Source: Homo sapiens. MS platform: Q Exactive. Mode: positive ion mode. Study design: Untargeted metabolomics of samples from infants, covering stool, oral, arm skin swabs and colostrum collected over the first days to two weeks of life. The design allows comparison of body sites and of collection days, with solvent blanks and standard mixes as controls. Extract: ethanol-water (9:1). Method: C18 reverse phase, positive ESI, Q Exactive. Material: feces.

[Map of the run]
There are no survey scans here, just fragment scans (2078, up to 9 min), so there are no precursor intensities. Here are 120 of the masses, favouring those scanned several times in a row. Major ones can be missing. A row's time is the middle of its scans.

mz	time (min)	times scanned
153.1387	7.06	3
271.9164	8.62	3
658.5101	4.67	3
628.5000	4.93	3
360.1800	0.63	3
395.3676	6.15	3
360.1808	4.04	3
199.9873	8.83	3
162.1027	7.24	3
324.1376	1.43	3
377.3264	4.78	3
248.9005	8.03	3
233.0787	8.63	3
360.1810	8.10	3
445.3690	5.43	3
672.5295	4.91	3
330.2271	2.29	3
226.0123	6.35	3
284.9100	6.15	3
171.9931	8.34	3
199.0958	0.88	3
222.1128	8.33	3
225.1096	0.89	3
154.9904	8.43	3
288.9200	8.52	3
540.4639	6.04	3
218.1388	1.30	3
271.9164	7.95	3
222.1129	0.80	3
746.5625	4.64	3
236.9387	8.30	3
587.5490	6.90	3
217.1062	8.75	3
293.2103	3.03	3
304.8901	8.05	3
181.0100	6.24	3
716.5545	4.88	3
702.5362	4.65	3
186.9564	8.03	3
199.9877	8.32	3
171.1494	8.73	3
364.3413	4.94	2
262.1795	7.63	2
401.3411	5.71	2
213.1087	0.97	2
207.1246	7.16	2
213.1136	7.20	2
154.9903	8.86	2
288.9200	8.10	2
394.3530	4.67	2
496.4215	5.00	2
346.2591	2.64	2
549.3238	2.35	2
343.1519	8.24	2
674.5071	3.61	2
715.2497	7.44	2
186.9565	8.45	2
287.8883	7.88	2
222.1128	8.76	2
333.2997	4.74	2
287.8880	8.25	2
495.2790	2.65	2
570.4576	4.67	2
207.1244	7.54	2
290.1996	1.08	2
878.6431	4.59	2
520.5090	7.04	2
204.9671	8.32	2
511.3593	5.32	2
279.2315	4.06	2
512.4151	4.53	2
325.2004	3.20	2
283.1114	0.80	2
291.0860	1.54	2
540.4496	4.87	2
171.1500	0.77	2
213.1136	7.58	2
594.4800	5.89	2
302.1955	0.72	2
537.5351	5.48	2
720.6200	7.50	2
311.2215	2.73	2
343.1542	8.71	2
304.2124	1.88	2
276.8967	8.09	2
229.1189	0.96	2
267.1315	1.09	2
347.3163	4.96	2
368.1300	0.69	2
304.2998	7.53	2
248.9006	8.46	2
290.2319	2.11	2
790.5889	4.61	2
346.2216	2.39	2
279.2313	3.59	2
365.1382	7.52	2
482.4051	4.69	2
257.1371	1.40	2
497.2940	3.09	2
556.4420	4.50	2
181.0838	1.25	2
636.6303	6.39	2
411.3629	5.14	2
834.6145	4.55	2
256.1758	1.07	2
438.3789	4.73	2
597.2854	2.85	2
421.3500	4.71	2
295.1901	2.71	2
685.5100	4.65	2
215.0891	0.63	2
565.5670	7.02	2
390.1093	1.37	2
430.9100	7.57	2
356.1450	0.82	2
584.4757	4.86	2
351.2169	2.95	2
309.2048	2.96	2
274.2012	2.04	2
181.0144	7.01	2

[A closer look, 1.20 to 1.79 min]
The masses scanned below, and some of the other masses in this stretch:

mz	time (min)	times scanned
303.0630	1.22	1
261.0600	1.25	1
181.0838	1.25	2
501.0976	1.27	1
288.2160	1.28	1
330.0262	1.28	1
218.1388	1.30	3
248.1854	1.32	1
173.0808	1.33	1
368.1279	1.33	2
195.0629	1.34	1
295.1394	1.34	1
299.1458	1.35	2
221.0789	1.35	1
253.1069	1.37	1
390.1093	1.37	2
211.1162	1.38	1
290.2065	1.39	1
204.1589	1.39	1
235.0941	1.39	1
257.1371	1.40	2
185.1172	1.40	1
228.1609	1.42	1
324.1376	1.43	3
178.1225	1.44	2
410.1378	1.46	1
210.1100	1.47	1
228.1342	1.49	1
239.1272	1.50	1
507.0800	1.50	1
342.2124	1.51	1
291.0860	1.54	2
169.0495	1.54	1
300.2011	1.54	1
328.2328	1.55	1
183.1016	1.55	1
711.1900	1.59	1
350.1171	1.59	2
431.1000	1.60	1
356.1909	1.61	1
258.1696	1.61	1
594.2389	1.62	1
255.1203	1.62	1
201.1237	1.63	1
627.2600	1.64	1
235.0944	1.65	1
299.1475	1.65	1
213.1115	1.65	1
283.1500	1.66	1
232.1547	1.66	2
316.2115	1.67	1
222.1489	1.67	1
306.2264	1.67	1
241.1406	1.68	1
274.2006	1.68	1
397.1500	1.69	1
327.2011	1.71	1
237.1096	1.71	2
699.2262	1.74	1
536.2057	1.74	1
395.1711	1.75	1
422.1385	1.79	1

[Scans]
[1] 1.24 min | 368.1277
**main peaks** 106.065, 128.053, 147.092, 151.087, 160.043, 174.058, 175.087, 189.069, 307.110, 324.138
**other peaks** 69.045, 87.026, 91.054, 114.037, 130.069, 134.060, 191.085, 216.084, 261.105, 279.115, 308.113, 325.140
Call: [M+H]+ of C16H21N3O5S; a weak lead is CC1(C)SC(C(NC(=O)C(N)c2ccccc2)C(=O)O)NC1C(=O)O or something close to it. Confidence 0.60. Class: Carboxylic acids and derivatives.

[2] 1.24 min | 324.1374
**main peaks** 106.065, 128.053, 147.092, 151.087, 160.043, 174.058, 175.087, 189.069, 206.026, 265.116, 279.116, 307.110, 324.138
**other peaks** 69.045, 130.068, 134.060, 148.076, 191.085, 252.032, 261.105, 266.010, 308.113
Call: Composition C15H22N3O3S+; not identified further. Confidence 1.00. Class: Carboxylic acids and derivatives.

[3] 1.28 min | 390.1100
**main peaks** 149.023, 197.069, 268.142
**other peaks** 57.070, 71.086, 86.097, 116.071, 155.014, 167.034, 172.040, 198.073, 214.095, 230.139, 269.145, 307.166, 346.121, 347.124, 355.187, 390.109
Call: Elutes with scan 1, and together they fit one molecule, C16H21N3O5S, as [M+H]+ there and [M+Na]+ here. [M+Na]+ of C16H21N3O5S; a weak lead is CC1(C)SC(C(NC(=O)C(N)c2ccccc2)C(=O)O)NC1C(=O)O or something close to it. Confidence 0.67. Class: Carboxylic acids and derivatives.

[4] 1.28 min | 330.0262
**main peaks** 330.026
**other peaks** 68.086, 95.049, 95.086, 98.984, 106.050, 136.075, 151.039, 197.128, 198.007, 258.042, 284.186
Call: Fragments with one fitting formula: 106.050 C3H8NO3+, 95.086 C7H11+.

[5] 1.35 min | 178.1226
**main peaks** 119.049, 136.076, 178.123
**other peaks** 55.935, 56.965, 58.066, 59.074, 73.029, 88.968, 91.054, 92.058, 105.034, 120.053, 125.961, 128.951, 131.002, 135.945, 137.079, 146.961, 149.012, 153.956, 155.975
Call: Composition C11H16NO+; not identified further. Confidence 1.00.
Chance of each structure:
- Deterenol, CC(C)NCC(O)c1ccc(O)cc1 as [M+H-H2O]+: 0.16
- trimethyl(phenacyl)azanium, C[N+](C)(C)CC(=O)c1ccccc1 as [M]+: 0.09
- something else: 0.75

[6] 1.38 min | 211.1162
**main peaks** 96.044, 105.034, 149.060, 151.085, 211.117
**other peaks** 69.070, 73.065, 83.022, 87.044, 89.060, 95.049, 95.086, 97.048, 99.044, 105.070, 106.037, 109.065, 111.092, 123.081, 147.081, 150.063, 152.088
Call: Likely formula C11H15NO3 ([M+H]+, ion C11H16NO3+). What was isolated is the M+1 isotope of that ion. Confidence 0.74.

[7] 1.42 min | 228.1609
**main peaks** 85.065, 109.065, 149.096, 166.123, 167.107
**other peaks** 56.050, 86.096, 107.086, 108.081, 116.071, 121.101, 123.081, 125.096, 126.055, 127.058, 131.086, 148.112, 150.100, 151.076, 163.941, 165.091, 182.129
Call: Tentative composition C12H22NO3+. Confidence 0.76.

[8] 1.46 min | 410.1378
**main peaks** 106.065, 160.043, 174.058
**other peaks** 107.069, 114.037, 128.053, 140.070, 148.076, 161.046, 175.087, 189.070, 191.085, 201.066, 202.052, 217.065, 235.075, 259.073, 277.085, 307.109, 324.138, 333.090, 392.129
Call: Likely formula C18H23N3O6S ([M+H]+, ion C18H24N3O6S+). Confidence 0.98. Class: Carboxylic acids and derivatives.
Chance of each structure for C18H23N3O6S [M+H]+:
- CC(=O)N1C(C(NC(=O)C(N)c2ccccc2)C(=O)O)SC(C)(C)C1C(=O)O (in silico): 0.07
- CC(=O)NC(C(=O)NC(C(=O)O)C1NC(C(=O)O)C(C)(C)S1)c1ccccc1 (in silico): 0.04
- something else: 0.89

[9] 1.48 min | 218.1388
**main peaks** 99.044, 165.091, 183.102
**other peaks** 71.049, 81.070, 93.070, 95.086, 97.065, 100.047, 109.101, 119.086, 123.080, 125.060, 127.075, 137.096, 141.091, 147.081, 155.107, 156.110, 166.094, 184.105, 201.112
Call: Likely formula C10H16O4 ([M+NH4]+, ion C10H20NO4+). Confidence 0.99.
Chance of each structure for C10H16O4 [M+NH4]+:
- 6,9-dioxo-decanoic acid, CC(=O)CCC(=O)CCCCC(=O)O: 0.18
- something else: 0.82

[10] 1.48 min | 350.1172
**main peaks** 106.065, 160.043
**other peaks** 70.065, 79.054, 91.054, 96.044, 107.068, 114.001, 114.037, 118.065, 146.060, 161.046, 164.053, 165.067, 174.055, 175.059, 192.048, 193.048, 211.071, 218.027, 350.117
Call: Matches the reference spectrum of Ampicillin. Formula C16H19N3O4S, ion [M+H]+, structure CC1(C)SC2C(NC(=O)C(N)c3ccccc3)C(=O)N2C1C(=O)O. Compound class: Organoheterocyclic compounds > Lactams.

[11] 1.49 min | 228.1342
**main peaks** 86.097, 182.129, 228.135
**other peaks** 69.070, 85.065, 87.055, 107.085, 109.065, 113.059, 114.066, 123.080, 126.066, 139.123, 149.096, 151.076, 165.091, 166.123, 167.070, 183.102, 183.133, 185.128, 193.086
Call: Likely formula C10H17N3O3 ([M+H]+, ion C10H18N3O3+). Confidence 0.85. Class: Carboxylic acids and derivatives.

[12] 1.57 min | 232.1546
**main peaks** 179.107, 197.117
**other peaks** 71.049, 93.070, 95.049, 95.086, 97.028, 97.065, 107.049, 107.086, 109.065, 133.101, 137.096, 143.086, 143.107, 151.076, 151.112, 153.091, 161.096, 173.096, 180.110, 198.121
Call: Likely formula C11H18O4 ([M+NH4]+, ion C11H22NO4+). Confidence 0.99.

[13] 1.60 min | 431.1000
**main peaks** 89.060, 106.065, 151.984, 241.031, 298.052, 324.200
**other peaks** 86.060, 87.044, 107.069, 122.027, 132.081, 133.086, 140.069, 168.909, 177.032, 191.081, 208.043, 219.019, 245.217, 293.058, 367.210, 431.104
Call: Fragments with one fitting formula: 132.081 C9H10N+, 106.065 C7H8N+, 89.060 C4H9O2+, 87.044 C4H7O2+, 86.060 C4H8NO+.

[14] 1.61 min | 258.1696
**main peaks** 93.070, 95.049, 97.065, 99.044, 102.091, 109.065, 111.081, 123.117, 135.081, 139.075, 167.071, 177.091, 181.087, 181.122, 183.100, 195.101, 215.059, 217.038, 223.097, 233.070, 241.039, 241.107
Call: Composition C13H24NO4+; not identified further. Confidence 0.92.

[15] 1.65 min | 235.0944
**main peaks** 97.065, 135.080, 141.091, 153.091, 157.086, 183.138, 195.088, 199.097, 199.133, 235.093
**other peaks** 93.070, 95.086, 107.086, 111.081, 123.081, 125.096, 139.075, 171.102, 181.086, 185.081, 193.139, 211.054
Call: Likely formula C11H16O4 ([M+Na]+, ion C11H16NaO4+). A better scan would help confirm this. Confidence 0.77.

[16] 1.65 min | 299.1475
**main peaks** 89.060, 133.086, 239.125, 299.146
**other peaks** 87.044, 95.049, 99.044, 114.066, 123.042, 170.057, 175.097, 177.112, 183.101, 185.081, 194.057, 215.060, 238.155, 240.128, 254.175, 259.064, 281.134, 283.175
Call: Neutral losses: C2H4O2 to 239.125. Fragments with one fitting formula: 89.060 C4H9O2+, 87.044 C4H7O2+.

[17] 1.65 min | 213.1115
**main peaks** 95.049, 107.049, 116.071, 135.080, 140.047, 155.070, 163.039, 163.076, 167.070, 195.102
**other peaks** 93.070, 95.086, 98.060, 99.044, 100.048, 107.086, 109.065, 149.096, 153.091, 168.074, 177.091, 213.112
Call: Elutes with scan 15, and together they fit one molecule, C11H16O4, as [M+Na]+ there and [M+H]+ here. The ion is then C11H17O4+.

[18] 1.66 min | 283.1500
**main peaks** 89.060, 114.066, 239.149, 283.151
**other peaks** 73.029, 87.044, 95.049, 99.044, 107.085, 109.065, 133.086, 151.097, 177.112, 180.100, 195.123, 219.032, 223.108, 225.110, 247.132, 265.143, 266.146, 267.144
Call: Tentative composition C13H24NaO5+. A better scan would help confirm this.

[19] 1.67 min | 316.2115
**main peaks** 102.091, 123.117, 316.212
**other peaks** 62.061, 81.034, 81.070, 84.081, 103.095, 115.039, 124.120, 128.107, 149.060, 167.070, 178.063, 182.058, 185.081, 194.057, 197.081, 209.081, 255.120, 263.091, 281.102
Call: Likely formula C16H29NO5 ([M+H]+, ion C16H30NO5+). A better scan would help confirm this. Confidence 0.91.
Chance of each structure for C16H29NO5 [M+H]+:
- COC(=O)CCC(=O)OCCN1C(C)(C)CC(O)CC1(C)C: 0.40
- C=C(CC(=O)OC)OOCCN1C(C)(C)CC(O)CC1(C)C: 0.04
- something else: 0.56

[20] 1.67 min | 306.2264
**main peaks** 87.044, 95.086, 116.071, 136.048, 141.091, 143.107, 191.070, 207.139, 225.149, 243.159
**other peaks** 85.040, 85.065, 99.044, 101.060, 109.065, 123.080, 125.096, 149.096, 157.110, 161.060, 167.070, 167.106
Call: Tentative composition C15H32NO5+. A better scan would help confirm this. Confidence 0.71.

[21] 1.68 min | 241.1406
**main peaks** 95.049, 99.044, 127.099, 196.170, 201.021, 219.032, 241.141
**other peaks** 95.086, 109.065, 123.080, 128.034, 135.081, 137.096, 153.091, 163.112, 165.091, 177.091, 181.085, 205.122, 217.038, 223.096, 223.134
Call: Composition C11H22NaO4+; not identified further. This ion alone may not settle the call.

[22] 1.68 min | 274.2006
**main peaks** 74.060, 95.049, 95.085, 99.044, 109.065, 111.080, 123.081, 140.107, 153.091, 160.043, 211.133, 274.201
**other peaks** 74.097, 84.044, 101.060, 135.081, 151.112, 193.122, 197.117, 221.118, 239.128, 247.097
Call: Tentative composition C14H28NO4+. Confidence 0.69.

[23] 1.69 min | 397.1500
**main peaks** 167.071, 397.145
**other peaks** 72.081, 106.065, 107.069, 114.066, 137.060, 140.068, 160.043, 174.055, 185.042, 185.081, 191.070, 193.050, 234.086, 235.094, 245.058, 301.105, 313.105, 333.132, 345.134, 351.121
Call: Likely formula C17H26O9 ([M+Na]+, ion C17H26NaO9+). Confidence 0.96.

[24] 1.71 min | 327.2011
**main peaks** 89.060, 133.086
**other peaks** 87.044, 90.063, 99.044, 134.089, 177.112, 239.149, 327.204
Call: [M+H]+ of C14H30O8: heptaethylene glycol, OCCOCCOCCOCCOCCOCCOCCO. Confidence 0.99. Class: Organooxygen compounds.
Chance of each structure for C14H30O8 [M+H]+:
- heptaethylene glycol, OCCOCCOCCOCCOCCOCCOCCO: 0.99
- something else: 0.01

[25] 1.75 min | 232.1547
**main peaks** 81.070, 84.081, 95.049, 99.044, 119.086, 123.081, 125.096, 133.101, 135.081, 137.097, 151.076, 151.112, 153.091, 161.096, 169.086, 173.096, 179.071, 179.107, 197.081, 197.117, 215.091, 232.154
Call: Composition C11H22NO4+; not identified further. Confidence 0.94.

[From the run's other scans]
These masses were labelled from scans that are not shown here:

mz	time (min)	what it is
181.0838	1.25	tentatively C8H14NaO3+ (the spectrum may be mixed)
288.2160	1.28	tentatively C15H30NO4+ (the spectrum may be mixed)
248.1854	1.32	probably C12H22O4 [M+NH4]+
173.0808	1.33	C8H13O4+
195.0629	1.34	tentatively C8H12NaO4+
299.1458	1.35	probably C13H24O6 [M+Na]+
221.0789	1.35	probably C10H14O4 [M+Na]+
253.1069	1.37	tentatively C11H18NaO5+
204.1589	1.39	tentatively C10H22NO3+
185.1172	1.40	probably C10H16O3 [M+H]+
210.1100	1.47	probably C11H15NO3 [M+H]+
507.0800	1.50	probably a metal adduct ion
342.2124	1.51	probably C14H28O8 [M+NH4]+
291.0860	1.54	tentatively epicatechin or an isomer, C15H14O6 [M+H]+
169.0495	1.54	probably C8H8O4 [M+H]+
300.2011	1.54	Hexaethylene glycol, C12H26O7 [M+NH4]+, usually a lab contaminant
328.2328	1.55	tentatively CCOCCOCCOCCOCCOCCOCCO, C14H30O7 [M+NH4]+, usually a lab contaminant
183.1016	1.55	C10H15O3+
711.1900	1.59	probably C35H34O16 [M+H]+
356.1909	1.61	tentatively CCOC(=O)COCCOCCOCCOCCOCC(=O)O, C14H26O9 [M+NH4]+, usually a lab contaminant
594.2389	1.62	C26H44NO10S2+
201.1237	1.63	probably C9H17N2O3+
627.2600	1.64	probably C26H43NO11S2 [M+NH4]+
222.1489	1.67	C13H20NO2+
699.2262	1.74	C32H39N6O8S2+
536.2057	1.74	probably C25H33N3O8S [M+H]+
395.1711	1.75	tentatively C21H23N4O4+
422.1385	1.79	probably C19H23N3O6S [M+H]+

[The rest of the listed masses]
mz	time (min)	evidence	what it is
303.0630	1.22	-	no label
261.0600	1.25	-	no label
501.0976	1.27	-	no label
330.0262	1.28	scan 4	no label
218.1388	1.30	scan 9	probably C10H16O4 [M+NH4]+
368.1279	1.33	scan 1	tentatively CC1(C)SC(C(NC(=O)C(N)c2ccccc2)C(=O)O)NC1C(=O)O or an isomer, C16H21N3O5S [M+H]+
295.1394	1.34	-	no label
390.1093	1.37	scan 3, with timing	probably [M+Na]+ of the molecule that gives 368.1279 (C16H21N3O5S)
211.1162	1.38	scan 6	perhaps an isotope peak of C11H16NO3+
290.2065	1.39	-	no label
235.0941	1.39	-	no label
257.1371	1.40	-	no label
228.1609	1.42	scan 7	tentatively C12H22NO3+
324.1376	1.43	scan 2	C15H22N3O3S+
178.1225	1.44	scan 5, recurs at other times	C11H16NO+ (perhaps background, or a peak's tail)
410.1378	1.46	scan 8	probably C18H23N3O6S [M+H]+
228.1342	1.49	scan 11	probably C10H17N3O3 [M+H]+
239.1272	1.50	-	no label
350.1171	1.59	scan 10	putatively Ampicillin, C16H19N3O4S [M+H]+
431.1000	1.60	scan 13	no label
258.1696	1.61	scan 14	C13H24NO4+
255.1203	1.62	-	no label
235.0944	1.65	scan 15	probably C11H16O4 [M+Na]+
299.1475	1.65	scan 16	no label
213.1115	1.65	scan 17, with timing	probably [M+H]+ of the molecule that gives 235.0944 (C11H16O4)
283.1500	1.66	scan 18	tentatively C13H24NaO5+
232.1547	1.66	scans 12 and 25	probably C11H18O4 [M+NH4]+
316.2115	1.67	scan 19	probably C16H29NO5 [M+H]+
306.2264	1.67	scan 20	tentatively C15H32NO5+
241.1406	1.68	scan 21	probably C11H22NaO4+
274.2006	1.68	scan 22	tentatively C14H28NO4+
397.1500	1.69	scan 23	probably C17H26O9 [M+Na]+
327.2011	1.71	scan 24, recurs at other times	heptaethylene glycol, C14H30O8 [M+H]+, usually a lab contaminant (perhaps background, or a peak's tail)
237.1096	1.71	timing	probably [M+Na]+ of the molecule that gives 232.1547 (C11H18O4)

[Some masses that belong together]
- At 1.33 min, 2 masses probably come from one molecule, tentatively CC1(C)SC(C(NC(=O)C(N)c2ccccc2)C(=O)O)NC1C(=O)O or an isomer (C16H21N3O5S): 368.1279 [M+H]+ and 390.1093 [M+Na]+.
- At 1.65 min, 2 masses probably come from one molecule, C11H16O4: 235.0944 [M+Na]+ and 213.1115 [M+H]+.
- At 1.66 min, 2 masses probably come from one molecule, C11H18O4: 232.1547 [M+NH4]+ and 237.1096 [M+Na]+.